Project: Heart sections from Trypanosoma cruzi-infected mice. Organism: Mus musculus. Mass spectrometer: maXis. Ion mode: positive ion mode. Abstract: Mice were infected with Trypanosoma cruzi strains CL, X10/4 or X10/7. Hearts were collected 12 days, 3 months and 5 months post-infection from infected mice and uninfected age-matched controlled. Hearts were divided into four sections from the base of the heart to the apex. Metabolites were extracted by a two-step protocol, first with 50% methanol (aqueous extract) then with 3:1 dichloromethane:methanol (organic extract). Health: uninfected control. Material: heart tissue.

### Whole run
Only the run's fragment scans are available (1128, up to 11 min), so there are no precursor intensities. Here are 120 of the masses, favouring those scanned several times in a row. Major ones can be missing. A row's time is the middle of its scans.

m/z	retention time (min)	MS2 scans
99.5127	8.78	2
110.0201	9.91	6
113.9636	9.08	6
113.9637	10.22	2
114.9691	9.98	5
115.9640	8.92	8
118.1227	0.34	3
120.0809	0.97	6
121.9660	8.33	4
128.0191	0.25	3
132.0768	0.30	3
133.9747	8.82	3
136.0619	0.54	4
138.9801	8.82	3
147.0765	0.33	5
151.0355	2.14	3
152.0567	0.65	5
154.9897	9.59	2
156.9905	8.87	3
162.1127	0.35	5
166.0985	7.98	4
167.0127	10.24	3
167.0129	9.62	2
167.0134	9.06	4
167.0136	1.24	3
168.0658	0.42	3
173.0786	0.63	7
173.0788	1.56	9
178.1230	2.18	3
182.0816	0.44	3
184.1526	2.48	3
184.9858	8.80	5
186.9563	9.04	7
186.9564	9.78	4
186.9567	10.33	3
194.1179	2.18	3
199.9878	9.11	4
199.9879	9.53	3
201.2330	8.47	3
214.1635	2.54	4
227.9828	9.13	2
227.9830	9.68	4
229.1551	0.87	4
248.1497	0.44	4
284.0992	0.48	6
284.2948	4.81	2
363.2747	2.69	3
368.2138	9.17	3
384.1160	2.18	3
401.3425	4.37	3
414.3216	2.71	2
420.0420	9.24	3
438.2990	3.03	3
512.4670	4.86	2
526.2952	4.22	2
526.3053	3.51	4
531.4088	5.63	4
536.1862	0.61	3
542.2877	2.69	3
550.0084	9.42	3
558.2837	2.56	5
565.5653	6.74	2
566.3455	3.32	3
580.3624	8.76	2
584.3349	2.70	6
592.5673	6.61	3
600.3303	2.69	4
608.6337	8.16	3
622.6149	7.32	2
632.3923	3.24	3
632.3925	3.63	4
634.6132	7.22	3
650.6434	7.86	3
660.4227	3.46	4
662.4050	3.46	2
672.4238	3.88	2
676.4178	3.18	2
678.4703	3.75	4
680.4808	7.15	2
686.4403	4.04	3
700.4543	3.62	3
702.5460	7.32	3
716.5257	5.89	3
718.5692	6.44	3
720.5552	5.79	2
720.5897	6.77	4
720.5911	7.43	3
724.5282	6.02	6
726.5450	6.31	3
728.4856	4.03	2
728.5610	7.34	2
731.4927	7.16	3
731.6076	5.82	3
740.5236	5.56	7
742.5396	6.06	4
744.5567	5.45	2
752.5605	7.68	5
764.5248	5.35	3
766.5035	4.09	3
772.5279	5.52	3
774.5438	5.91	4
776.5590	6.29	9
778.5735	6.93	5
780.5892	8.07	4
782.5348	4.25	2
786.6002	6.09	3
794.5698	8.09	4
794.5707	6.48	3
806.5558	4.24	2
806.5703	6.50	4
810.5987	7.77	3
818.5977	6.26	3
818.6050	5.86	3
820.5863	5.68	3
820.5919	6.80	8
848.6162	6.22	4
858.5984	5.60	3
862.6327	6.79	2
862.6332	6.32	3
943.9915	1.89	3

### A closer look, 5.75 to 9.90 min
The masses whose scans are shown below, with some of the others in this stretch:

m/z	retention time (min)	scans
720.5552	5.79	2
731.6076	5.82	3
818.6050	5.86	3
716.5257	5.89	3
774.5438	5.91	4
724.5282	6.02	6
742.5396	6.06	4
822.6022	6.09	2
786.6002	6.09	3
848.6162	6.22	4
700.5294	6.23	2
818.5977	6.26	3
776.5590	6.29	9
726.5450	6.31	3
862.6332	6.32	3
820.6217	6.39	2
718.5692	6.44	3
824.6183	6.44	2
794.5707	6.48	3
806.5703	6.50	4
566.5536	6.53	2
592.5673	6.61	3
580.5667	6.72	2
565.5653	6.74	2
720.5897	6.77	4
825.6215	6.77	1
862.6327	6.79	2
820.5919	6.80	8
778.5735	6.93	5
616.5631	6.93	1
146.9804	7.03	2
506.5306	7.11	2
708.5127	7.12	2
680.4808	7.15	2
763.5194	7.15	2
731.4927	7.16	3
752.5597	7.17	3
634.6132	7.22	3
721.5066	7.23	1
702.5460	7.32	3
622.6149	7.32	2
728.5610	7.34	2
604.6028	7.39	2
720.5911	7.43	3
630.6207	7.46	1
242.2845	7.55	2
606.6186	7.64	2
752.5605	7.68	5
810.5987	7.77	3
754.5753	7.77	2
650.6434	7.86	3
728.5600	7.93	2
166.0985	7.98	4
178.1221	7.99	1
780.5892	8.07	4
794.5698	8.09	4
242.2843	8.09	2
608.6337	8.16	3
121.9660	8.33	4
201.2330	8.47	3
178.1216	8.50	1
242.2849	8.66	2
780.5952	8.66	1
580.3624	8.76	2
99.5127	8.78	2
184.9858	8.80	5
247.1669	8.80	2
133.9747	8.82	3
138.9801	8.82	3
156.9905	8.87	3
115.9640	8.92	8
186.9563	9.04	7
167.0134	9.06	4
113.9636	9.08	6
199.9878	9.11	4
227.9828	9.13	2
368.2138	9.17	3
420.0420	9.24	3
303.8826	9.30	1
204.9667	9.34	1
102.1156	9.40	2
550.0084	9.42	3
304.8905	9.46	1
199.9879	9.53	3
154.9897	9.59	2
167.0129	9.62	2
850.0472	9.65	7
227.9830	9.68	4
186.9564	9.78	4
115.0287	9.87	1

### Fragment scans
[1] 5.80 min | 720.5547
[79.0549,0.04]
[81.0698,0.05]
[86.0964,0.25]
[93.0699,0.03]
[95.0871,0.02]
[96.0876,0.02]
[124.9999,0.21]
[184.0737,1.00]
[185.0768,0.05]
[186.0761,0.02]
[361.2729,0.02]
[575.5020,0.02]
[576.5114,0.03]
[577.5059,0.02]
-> Lipid: PC 31:0 (C39H78NO8P, [M+H]+). Sum composition; the individual chains are not resolved.
Assigned peaks:
  m/z 81.0698 C6H9+
  m/z 86.0964 C5H12N+

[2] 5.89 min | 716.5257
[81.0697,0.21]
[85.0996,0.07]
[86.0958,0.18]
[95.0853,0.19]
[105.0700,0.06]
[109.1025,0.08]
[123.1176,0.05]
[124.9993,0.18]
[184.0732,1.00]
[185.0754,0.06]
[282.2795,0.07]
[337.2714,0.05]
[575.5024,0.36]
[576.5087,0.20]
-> The ion is C39H75NO8P+. This scan alone may not settle the call.
Assigned peaks:
  m/z 81.0697 C6H9+
  m/z 86.0958 C5H12N+
  m/z 95.0853 C7H11+
  m/z 105.0700 C8H9+
  m/z 123.1176 C9H15+
  m/z 282.2795 C18H36NO+
  m/z 575.5024 C37H67O4+
  m/z 576.5087 C33H71NO4P+

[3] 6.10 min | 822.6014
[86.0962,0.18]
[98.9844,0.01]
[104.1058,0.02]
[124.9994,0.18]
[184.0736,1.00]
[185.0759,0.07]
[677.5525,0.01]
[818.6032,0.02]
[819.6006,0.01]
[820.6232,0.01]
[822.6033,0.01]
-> The ion is C47H85NO8P+. Class: Glycerophospholipids.
Assigned peaks:
  m/z 86.0962 C5H12N+
  m/z 822.6033 C47H85NO8P+ (precursor)

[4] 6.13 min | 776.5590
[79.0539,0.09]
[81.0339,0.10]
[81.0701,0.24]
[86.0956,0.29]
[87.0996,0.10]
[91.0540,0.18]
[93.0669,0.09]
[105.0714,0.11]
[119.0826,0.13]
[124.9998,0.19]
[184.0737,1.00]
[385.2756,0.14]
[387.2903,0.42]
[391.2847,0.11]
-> The ion is C45H79NO7P+. This scan alone may not settle the call.
Assigned peaks:
  m/z 79.0539 C6H7+
  m/z 81.0339 C5H5O+
  m/z 81.0701 C6H9+
  m/z 86.0956 C5H12N+
  m/z 91.0540 C7H7+
  m/z 387.2903 C25H39O3+
  m/z 391.2847 C24H39O4+

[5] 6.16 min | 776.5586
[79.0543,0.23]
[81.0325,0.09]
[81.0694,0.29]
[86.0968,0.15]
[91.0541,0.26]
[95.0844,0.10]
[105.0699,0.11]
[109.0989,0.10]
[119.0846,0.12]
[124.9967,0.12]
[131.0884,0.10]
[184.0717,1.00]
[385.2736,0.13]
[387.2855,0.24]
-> The ion is C45H79NO7P+. This scan alone may not settle the call.

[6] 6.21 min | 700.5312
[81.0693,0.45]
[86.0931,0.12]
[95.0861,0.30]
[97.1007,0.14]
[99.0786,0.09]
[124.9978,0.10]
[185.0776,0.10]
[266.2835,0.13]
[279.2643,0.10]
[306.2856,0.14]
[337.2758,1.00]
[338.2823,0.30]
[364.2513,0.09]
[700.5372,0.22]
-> Tentative composition C39H75NO7P+.
Assigned peaks:
  m/z 81.0693 C6H9+
  m/z 95.0861 C7H11+
  m/z 97.1007 C7H13+
  m/z 266.2835 C18H36N+
  m/z 337.2758 C24H35N+•
  m/z 338.2823 C17H41NO3P+

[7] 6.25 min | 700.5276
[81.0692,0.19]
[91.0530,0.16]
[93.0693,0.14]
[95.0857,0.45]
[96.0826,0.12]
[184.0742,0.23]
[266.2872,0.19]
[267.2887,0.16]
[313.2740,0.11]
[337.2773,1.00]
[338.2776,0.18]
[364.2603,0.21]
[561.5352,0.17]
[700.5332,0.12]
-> Ion C39H75NO7P+, likely [M+H]+ of C39H74NO7P; structure open. Class: Glycerophospholipids.
Assigned peaks:
  m/z 81.0692 C6H9+
  m/z 93.0693 C7H9+
  m/z 95.0857 C7H11+
  m/z 313.2740 C19H37O3+
  m/z 337.2773 C24H35N+•
  m/z 364.2603 C18H39NO4P+
  m/z 700.5332 C39H75NO7P+ (precursor)

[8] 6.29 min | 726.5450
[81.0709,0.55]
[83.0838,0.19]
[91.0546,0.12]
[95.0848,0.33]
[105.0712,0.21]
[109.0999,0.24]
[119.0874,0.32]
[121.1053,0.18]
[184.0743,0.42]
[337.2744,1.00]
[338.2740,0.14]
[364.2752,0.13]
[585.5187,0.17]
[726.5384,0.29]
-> Tentative composition C41H77NO7P+.

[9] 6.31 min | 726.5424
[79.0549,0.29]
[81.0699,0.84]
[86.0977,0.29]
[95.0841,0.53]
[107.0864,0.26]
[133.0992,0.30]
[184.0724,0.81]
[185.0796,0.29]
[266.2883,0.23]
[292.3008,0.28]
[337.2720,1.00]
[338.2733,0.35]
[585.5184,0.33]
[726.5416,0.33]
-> Tentative composition C41H77NO7P+. Class: Glycerophospholipids.
Assigned peaks:
  m/z 79.0549 C6H7+
  m/z 81.0699 C6H9+
  m/z 107.0864 C8H11+
  m/z 292.3008 C20H38N+
  m/z 337.2720 C21H37O3+
  m/z 726.5416 C41H77NO7P+ (precursor)

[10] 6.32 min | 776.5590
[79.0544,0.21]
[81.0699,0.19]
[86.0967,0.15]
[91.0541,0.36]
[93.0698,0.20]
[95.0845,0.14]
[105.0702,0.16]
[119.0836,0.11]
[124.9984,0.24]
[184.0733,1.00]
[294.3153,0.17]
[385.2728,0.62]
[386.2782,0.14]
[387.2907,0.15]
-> Tentative composition C45H79NO7P+. Class: Glycerophospholipids.
Assigned peaks:
  m/z 79.0544 C6H7+
  m/z 81.0699 C6H9+
  m/z 86.0967 C5H12N+
  m/z 91.0541 C7H7+
  m/z 93.0698 C7H9+
  m/z 95.0845 C7H11+
  m/z 105.0702 C8H9+
  m/z 294.3153 C20H40N+
  m/z 387.2907 C25H39O3+

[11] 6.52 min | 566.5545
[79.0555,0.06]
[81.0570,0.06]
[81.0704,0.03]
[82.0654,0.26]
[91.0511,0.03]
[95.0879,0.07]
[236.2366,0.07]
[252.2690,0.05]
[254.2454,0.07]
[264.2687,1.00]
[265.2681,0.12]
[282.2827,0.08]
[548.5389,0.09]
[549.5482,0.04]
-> A weak lead: Cer 36:1;O2, C36H71NO3, [M+H]+.
Assigned peaks:
  m/z 82.0654 C5H8N+
  m/z 236.2366 C16H30N+
  m/z 252.2690 C17H34N+
  m/z 264.2687 C18H34N+
  m/z 548.5389 C36H70NO2+

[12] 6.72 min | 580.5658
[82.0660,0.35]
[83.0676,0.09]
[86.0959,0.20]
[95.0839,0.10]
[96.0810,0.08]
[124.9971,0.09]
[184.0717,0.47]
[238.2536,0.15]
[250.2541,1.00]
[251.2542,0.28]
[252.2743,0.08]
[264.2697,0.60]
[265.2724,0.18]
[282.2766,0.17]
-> Low-mass fragments fit 96.0810 C6H10N+, 86.0959 C5H12N+.

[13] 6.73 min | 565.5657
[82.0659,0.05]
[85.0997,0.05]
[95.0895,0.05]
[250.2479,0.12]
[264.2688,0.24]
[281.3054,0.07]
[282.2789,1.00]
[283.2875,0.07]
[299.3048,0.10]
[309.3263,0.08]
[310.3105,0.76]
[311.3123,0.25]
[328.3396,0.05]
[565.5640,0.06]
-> Ion C36H73N2O2+, likely [M+H]+ of C36H72N2O2; structure open. Class: Fatty Acyls.
Assigned peaks:
  m/z 82.0659 C5H8N+
  m/z 264.2688 C18H34N+
  m/z 282.2789 C18H36NO+
  m/z 299.3048 C18H39N2O+
  m/z 309.3263 C20H41N2+
  m/z 310.3105 C20H40NO+
Candidates for C36H72N2O2 [M+H]+, with the chance of each:
  N-[2-(hexadecanoylamino)ethyl]octadecanamide, CCCCCCCCCCCCCCCCCC(=O)NCCNC(=O)CCCCCCCCCCCCCCC: 57%
  none of these: 43%

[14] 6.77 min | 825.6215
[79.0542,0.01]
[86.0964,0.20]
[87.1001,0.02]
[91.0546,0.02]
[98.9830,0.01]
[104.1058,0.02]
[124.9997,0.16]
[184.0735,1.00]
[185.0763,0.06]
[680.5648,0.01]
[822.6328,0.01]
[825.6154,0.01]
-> Tentative composition C47H87NO8P+.

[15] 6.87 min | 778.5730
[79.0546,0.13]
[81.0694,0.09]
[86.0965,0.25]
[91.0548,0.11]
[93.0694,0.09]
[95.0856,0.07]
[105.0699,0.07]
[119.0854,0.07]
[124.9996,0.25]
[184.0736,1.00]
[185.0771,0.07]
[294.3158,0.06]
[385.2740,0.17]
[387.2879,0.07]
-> Tentative composition C45H81NO7P+. Class: Glycerophospholipids.
Assigned peaks:
  m/z 79.0546 C6H7+
  m/z 81.0694 C6H9+
  m/z 86.0965 C5H12N+
  m/z 91.0548 C7H7+
  m/z 93.0694 C7H9+
  m/z 95.0856 C7H11+
  m/z 105.0699 C8H9+
  m/z 119.0854 C9H11+
  m/z 294.3158 C20H40N+
  m/z 385.2740 C25H37O3+
  m/z 387.2879 C25H39O3+

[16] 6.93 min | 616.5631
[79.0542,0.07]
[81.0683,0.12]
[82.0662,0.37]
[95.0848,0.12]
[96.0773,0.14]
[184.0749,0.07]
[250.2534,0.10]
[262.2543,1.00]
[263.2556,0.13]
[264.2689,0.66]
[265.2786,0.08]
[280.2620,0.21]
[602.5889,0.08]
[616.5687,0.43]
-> Tentative composition C40H74NO3+. This scan alone may not settle the call.

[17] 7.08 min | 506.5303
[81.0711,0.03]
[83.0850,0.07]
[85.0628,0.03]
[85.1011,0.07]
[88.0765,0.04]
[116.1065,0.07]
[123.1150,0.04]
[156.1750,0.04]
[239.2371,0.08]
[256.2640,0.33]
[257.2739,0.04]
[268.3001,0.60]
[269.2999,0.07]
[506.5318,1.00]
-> Ion C34H68NO+, likely [M+H]+ of C34H67NO; structure open. Class: Fatty Acyls.
Assigned peaks:
  m/z 83.0850 C6H11+
  m/z 85.1011 C6H13+
  m/z 88.0765 C4H10NO+
  m/z 116.1065 C6H14NO+
  m/z 156.1750 C10H22N+
  m/z 239.2371 C16H31O+
  m/z 256.2640 C16H34NO+
  m/z 268.3001 C18H38N+
  m/z 506.5318 C34H68NO+ (precursor)
Candidates for C34H67NO [M+H]+, with the chance of each:
  N-[(Z)-octadec-9-enyl]hexadecanamide, CCCCCCCCC=CCCCCCCCCNC(=O)CCCCCCCCCCCCCCC: 45%
  none of these: 55%

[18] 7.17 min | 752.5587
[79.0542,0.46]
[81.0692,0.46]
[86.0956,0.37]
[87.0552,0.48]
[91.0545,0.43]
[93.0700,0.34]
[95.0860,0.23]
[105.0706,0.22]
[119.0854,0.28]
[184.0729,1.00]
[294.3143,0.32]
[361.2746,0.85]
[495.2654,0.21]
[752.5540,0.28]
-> The ion is C43H79NO7P+. Class: Glycerophospholipids.
Assigned peaks:
  m/z 79.0542 C6H7+
  m/z 81.0692 C6H9+
  m/z 86.0956 C5H12N+
  m/z 91.0545 C7H7+
  m/z 93.0700 C7H9+
  m/z 95.0860 C7H11+
  m/z 105.0706 C8H9+
  m/z 119.0854 C9H11+
  m/z 294.3143 C20H40N+
  m/z 361.2746 C23H37O3+
  m/z 752.5540 C43H79NO7P+ (precursor)

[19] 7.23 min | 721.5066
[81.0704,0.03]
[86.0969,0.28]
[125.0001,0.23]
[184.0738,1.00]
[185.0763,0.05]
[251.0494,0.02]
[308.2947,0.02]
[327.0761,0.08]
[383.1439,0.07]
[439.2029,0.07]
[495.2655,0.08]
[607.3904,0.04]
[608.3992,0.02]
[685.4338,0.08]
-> Tentative composition C44H70N2O4P+. This ion alone may not settle the call.
Assigned peaks:
  m/z 86.0969 C5H12N+
  m/z 439.2029 C26H32O4P+
  m/z 495.2655 C30H40O4P+

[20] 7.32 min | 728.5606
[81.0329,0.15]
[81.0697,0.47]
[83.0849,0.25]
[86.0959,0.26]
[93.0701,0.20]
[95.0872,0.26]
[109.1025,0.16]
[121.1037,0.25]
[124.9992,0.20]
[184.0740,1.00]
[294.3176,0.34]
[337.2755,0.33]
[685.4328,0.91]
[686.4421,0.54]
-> Tentative composition C41H79NO7P+. Class: Glycerophospholipids.
Assigned peaks:
  m/z 81.0329 C5H5O+
  m/z 81.0697 C6H9+
  m/z 83.0849 C6H11+
  m/z 86.0959 C5H12N+
  m/z 93.0701 C7H9+

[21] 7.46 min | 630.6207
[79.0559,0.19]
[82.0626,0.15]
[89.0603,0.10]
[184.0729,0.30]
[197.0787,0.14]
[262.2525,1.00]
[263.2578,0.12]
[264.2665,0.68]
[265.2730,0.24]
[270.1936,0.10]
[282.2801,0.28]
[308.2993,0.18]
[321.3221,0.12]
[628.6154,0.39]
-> ceramide; Cer 42:2;O2; C42H81NO3; [M+H-H2O]+.
Assigned peaks:
  m/z 262.2525 C18H32N+
  m/z 282.2801 C18H36NO+

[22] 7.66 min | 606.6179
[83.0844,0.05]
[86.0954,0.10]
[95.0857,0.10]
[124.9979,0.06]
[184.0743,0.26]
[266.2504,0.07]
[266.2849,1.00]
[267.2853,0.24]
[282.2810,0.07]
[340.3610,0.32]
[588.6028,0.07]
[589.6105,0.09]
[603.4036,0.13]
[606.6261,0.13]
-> Tentative composition C40H80NO2+. This scan alone may not settle the call.
Assigned peaks:
  m/z 86.0954 C5H12N+
  m/z 95.0857 C7H11+
  m/z 266.2849 C18H36N+

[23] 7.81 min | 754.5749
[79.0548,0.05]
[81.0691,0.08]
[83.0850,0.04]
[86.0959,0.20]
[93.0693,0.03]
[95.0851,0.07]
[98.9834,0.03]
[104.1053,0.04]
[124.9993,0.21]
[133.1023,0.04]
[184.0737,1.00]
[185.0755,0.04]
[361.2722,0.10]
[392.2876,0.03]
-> The ion is C43H81NO7P+. Class: Glycerophospholipids.
Assigned peaks:
  m/z 79.0548 C6H7+
  m/z 81.0691 C6H9+
  m/z 86.0959 C5H12N+
  m/z 95.0851 C7H11+
  m/z 361.2722 C23H37O3+

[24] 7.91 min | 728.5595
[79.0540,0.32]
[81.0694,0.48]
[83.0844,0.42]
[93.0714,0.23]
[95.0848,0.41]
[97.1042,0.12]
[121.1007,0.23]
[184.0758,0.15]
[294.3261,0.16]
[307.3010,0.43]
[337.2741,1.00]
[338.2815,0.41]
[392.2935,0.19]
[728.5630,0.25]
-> The ion is C41H79NO7P+. Class: Glycerophospholipids.
Assigned peaks:
  m/z 79.0540 C6H7+
  m/z 81.0694 C6H9+
  m/z 95.0848 C7H11+
  m/z 121.1007 C9H13+
  m/z 307.3010 C21H39O+
  m/z 337.2741 C21H37O3+
  m/z 338.2815 C17H41NO3P+
  m/z 728.5630 C41H79NO7P+ (precursor)

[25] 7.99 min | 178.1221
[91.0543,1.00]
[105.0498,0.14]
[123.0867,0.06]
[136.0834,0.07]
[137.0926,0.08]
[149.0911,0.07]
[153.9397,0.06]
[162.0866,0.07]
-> Tentative composition C11H16NO+. This scan alone may not settle the call.
Assigned peaks:
  m/z 91.0543 C7H7+

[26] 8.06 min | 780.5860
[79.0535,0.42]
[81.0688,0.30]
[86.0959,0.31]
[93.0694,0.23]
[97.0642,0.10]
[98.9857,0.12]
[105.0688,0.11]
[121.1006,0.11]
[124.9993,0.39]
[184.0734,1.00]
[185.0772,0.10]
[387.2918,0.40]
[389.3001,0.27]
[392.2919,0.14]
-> Ion C45H83NO7P+, likely [M+H]+ of C45H82NO7P; structure open. This scan alone may not settle the call.
Assigned peaks:
  m/z 79.0535 C6H7+
  m/z 86.0959 C5H12N+
  m/z 93.0694 C7H9+
  m/z 97.0642 C6H9O+
  m/z 121.1006 C9H13+
  m/z 387.2918 C28H37N+•
  m/z 392.2919 C20H43NO4P+

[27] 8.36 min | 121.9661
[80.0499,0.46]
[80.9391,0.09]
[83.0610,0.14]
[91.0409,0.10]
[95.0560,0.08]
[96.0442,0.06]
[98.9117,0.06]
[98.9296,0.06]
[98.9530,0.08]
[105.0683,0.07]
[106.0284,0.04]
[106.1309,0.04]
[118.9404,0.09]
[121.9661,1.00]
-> Likely inorganic or metal-containing ion. This scan alone may not settle the call.

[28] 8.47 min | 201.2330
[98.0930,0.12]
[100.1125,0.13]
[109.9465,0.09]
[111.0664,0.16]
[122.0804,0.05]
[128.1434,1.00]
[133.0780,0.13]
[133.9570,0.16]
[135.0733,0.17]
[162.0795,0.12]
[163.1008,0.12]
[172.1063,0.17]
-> Ion C12H29N2+, likely [M+H]+ of C12H28N2; structure open.

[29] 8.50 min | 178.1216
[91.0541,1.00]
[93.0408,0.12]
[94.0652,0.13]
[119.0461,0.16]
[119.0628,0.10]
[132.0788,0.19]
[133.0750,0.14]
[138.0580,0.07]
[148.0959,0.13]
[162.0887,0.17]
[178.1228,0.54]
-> Losses from the precursor: C2H6O to 132.0788. Low-mass fragments fit 94.0652 C6H8N+, 91.0541 C7H7+. Commonly read as 91.0541 (benzyl or tropylium), though other structures fit.

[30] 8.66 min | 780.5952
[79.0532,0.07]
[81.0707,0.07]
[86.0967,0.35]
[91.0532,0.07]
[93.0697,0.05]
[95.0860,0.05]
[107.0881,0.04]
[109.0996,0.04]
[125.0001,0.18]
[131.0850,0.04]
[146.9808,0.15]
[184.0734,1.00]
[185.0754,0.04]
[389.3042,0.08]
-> Tentative composition C45H83NO7P+. Class: Glycerophospholipids.
Assigned peaks:
  m/z 79.0532 C6H7+
  m/z 81.0707 C6H9+
  m/z 86.0967 C5H12N+
  m/z 93.0697 C7H9+
  m/z 95.0860 C7H11+
  m/z 389.3042 C25H41O3+

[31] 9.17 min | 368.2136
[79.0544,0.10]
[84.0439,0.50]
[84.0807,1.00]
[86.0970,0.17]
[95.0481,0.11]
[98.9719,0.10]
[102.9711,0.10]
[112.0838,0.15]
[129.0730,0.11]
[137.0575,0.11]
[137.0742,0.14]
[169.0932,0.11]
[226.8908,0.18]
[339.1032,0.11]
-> Tentative composition C22H27FN3O+.
Assigned peaks:
  m/z 84.0439 C4H6NO+
  m/z 84.0807 C5H10N+
  m/z 86.0970 C5H12N+
  m/z 137.0575 C6H7N3O+•
Candidates for C22H26FN3O [M+H]+, with the chance of each:
  CN(C)C1CCN(CCCOc2ccc(-c3ccc(C#N)cc3)cc2F)C1: 39%
  C=CCN(Cc1ccc(F)cc1)C(=O)c1ccc(CCN2CCCC2)nc1: 4%
  none of these: 57%

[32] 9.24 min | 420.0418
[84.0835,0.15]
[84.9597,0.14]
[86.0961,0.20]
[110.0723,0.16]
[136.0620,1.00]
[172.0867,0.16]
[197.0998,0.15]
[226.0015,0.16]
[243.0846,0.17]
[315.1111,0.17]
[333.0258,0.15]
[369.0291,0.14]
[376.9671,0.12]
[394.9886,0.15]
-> Low-mass fragments fit 172.0867 C10H10N3+, 86.0961 C5H12N+. Commonly read as 86.0961 (leucine or isoleucine immonium), though other structures fit.

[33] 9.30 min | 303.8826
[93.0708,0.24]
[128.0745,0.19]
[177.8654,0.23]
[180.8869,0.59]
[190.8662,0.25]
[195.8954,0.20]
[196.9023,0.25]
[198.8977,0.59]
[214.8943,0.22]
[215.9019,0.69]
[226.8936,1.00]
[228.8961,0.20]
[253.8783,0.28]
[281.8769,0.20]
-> Likely inorganic or metal-containing ion.

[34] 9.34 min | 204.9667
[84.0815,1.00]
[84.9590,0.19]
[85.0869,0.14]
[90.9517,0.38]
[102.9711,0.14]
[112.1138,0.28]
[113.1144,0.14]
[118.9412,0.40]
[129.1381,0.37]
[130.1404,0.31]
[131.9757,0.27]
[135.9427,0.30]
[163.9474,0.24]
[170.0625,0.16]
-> Likely inorganic or metal-containing ion.

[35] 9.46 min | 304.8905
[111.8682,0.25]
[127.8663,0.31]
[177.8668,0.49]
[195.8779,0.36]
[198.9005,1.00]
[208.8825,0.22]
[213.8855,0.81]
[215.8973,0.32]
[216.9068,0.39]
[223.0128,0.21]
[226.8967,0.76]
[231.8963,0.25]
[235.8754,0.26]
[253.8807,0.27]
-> Tentative composition C6H3BrNaO8+. Some main peaks are unassigned, so the spectrum may be mixed.

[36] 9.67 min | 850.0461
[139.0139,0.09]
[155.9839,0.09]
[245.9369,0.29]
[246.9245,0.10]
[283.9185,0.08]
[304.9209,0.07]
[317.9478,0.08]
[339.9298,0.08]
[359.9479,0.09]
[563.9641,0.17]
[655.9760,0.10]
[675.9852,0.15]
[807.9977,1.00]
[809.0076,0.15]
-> Losses from the precursor: C3H6 to 807.9977. Low-mass fragments fit 139.0139 C5H3N2O3+.

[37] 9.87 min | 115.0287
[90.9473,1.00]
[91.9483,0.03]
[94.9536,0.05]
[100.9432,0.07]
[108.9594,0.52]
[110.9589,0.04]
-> Likely inorganic or metal-containing ion.

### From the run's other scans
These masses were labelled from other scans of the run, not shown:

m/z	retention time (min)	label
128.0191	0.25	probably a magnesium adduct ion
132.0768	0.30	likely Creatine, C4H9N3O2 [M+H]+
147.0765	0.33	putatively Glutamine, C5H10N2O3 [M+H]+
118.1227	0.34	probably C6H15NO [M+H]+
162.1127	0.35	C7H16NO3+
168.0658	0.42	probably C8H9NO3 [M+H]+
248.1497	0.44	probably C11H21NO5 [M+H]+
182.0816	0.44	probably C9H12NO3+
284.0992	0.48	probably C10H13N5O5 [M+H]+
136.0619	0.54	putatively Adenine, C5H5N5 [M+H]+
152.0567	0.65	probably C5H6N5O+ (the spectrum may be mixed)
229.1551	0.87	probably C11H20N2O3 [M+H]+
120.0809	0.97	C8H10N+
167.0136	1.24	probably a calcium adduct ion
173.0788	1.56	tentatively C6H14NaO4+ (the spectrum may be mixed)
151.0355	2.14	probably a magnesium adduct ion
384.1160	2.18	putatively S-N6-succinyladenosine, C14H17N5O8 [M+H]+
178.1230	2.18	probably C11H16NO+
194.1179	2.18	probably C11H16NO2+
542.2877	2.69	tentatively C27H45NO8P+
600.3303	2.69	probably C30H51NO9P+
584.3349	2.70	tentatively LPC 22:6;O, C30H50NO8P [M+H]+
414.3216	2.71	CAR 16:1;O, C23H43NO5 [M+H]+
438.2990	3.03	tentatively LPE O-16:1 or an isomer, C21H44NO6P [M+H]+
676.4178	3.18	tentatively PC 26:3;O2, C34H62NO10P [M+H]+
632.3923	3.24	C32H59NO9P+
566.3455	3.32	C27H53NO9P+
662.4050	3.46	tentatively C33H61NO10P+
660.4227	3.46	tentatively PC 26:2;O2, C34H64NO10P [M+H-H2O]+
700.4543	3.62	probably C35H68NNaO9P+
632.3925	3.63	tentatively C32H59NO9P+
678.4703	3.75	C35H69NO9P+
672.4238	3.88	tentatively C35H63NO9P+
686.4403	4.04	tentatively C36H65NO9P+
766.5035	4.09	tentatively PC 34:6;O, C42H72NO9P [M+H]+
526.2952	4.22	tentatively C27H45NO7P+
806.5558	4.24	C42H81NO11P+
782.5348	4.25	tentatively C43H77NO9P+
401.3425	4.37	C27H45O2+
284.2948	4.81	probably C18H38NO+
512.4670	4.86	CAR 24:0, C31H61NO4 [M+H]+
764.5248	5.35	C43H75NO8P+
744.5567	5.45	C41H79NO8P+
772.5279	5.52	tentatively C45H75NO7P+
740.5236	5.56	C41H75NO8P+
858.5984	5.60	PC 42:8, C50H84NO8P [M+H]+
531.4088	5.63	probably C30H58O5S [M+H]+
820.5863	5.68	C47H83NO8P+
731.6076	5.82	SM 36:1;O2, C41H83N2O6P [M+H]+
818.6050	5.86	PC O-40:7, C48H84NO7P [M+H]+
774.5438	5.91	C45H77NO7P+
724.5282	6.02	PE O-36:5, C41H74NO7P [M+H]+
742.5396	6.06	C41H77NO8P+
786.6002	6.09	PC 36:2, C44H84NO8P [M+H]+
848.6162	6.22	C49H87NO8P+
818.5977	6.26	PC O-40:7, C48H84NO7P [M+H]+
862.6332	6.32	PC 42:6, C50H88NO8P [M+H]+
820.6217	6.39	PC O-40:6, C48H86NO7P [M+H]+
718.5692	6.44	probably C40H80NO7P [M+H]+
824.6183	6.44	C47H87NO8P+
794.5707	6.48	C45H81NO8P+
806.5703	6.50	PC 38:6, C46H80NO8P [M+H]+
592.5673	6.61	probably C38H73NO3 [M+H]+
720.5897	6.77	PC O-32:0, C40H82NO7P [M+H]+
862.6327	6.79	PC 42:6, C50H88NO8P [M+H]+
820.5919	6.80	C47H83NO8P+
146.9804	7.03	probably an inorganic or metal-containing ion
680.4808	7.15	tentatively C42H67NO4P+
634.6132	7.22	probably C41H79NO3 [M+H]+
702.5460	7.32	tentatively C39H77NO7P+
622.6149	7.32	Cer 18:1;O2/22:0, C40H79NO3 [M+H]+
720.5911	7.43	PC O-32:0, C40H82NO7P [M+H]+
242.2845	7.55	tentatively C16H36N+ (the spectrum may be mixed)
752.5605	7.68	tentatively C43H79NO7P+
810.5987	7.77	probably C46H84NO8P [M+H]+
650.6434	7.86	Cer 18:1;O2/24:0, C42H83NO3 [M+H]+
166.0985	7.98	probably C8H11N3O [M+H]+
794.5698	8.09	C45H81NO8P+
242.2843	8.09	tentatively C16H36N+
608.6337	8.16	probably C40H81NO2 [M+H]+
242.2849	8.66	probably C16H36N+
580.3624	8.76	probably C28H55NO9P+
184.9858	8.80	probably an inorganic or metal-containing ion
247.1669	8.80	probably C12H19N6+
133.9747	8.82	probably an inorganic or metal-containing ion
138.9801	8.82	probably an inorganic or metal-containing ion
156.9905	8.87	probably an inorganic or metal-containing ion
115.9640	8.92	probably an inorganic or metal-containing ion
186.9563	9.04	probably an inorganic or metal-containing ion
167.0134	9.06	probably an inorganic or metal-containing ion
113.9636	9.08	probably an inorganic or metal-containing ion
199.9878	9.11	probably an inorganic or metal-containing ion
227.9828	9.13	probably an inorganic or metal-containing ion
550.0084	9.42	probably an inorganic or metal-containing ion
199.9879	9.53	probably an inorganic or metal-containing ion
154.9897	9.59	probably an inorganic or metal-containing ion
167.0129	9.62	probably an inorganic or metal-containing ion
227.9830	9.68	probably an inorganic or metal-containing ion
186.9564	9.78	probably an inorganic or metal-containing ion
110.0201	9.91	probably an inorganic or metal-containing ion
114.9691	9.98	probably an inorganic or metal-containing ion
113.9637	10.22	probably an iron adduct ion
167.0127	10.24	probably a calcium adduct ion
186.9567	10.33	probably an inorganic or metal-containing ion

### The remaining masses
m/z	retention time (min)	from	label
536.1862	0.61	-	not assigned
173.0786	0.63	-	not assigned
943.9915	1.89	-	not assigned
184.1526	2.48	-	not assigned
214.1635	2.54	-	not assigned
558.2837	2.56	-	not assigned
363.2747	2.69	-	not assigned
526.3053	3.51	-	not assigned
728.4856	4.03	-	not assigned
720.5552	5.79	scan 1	PC 31:0, C39H78NO8P [M+H]+
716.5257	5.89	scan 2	probably C39H75NO8P+
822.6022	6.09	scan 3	C47H85NO8P+
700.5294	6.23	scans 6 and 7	probably C39H74NO7P [M+H]+
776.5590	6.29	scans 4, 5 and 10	probably C45H79NO7P+
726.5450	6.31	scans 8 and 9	tentatively C41H77NO7P+
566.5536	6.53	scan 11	tentatively Cer 36:1;O2, C36H71NO3 [M+H]+
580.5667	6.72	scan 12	not assigned
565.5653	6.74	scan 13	probably C36H72N2O2 [M+H]+
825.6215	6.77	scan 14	perhaps an isotope peak of C47H87NO8P+
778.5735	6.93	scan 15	tentatively C45H81NO7P+
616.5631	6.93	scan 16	tentatively C40H74NO3+
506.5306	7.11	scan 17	probably C34H67NO [M+H]+
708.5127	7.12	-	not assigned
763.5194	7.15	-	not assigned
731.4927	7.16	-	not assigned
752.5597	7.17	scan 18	C43H79NO7P+
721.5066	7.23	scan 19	tentatively C44H70N2O4P+
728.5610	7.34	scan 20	tentatively C41H79NO7P+
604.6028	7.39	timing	probably [M+H-H2O]+ of the molecule that gives 622.6149 (Cer 18:1;O2/22:0)
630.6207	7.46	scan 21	Cer 42:2;O2, C42H81NO3 [M+H-H2O]+
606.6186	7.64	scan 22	tentatively C40H80NO2+
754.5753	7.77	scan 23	C43H81NO7P+
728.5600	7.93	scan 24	C41H79NO7P+
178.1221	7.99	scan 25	tentatively C11H16NO+
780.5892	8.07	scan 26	probably C45H82NO7P [M+H]+
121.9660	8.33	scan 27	probably an inorganic or metal-containing ion
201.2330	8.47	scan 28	probably C12H28N2 [M+H]+
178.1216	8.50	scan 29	not assigned
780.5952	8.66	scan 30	tentatively C45H83NO7P+
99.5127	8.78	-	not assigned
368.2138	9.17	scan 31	tentatively C22H27FN3O+
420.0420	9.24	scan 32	not assigned
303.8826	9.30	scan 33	probably an inorganic or metal-containing ion
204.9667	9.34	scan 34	probably an inorganic or metal-containing ion
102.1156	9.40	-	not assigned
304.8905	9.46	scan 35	tentatively C6H3BrNaO8+ (the spectrum may be mixed)
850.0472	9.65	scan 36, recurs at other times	not assigned (perhaps background, or a peak's tail)
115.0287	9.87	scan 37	probably an inorganic or metal-containing ion

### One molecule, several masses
- At 7.32 min, 2 masses probably come from one molecule, Cer 18:1;O2/22:0 (C40H79NO3): 622.6149 [M+H]+ and 604.6028 [M+H-H2O]+.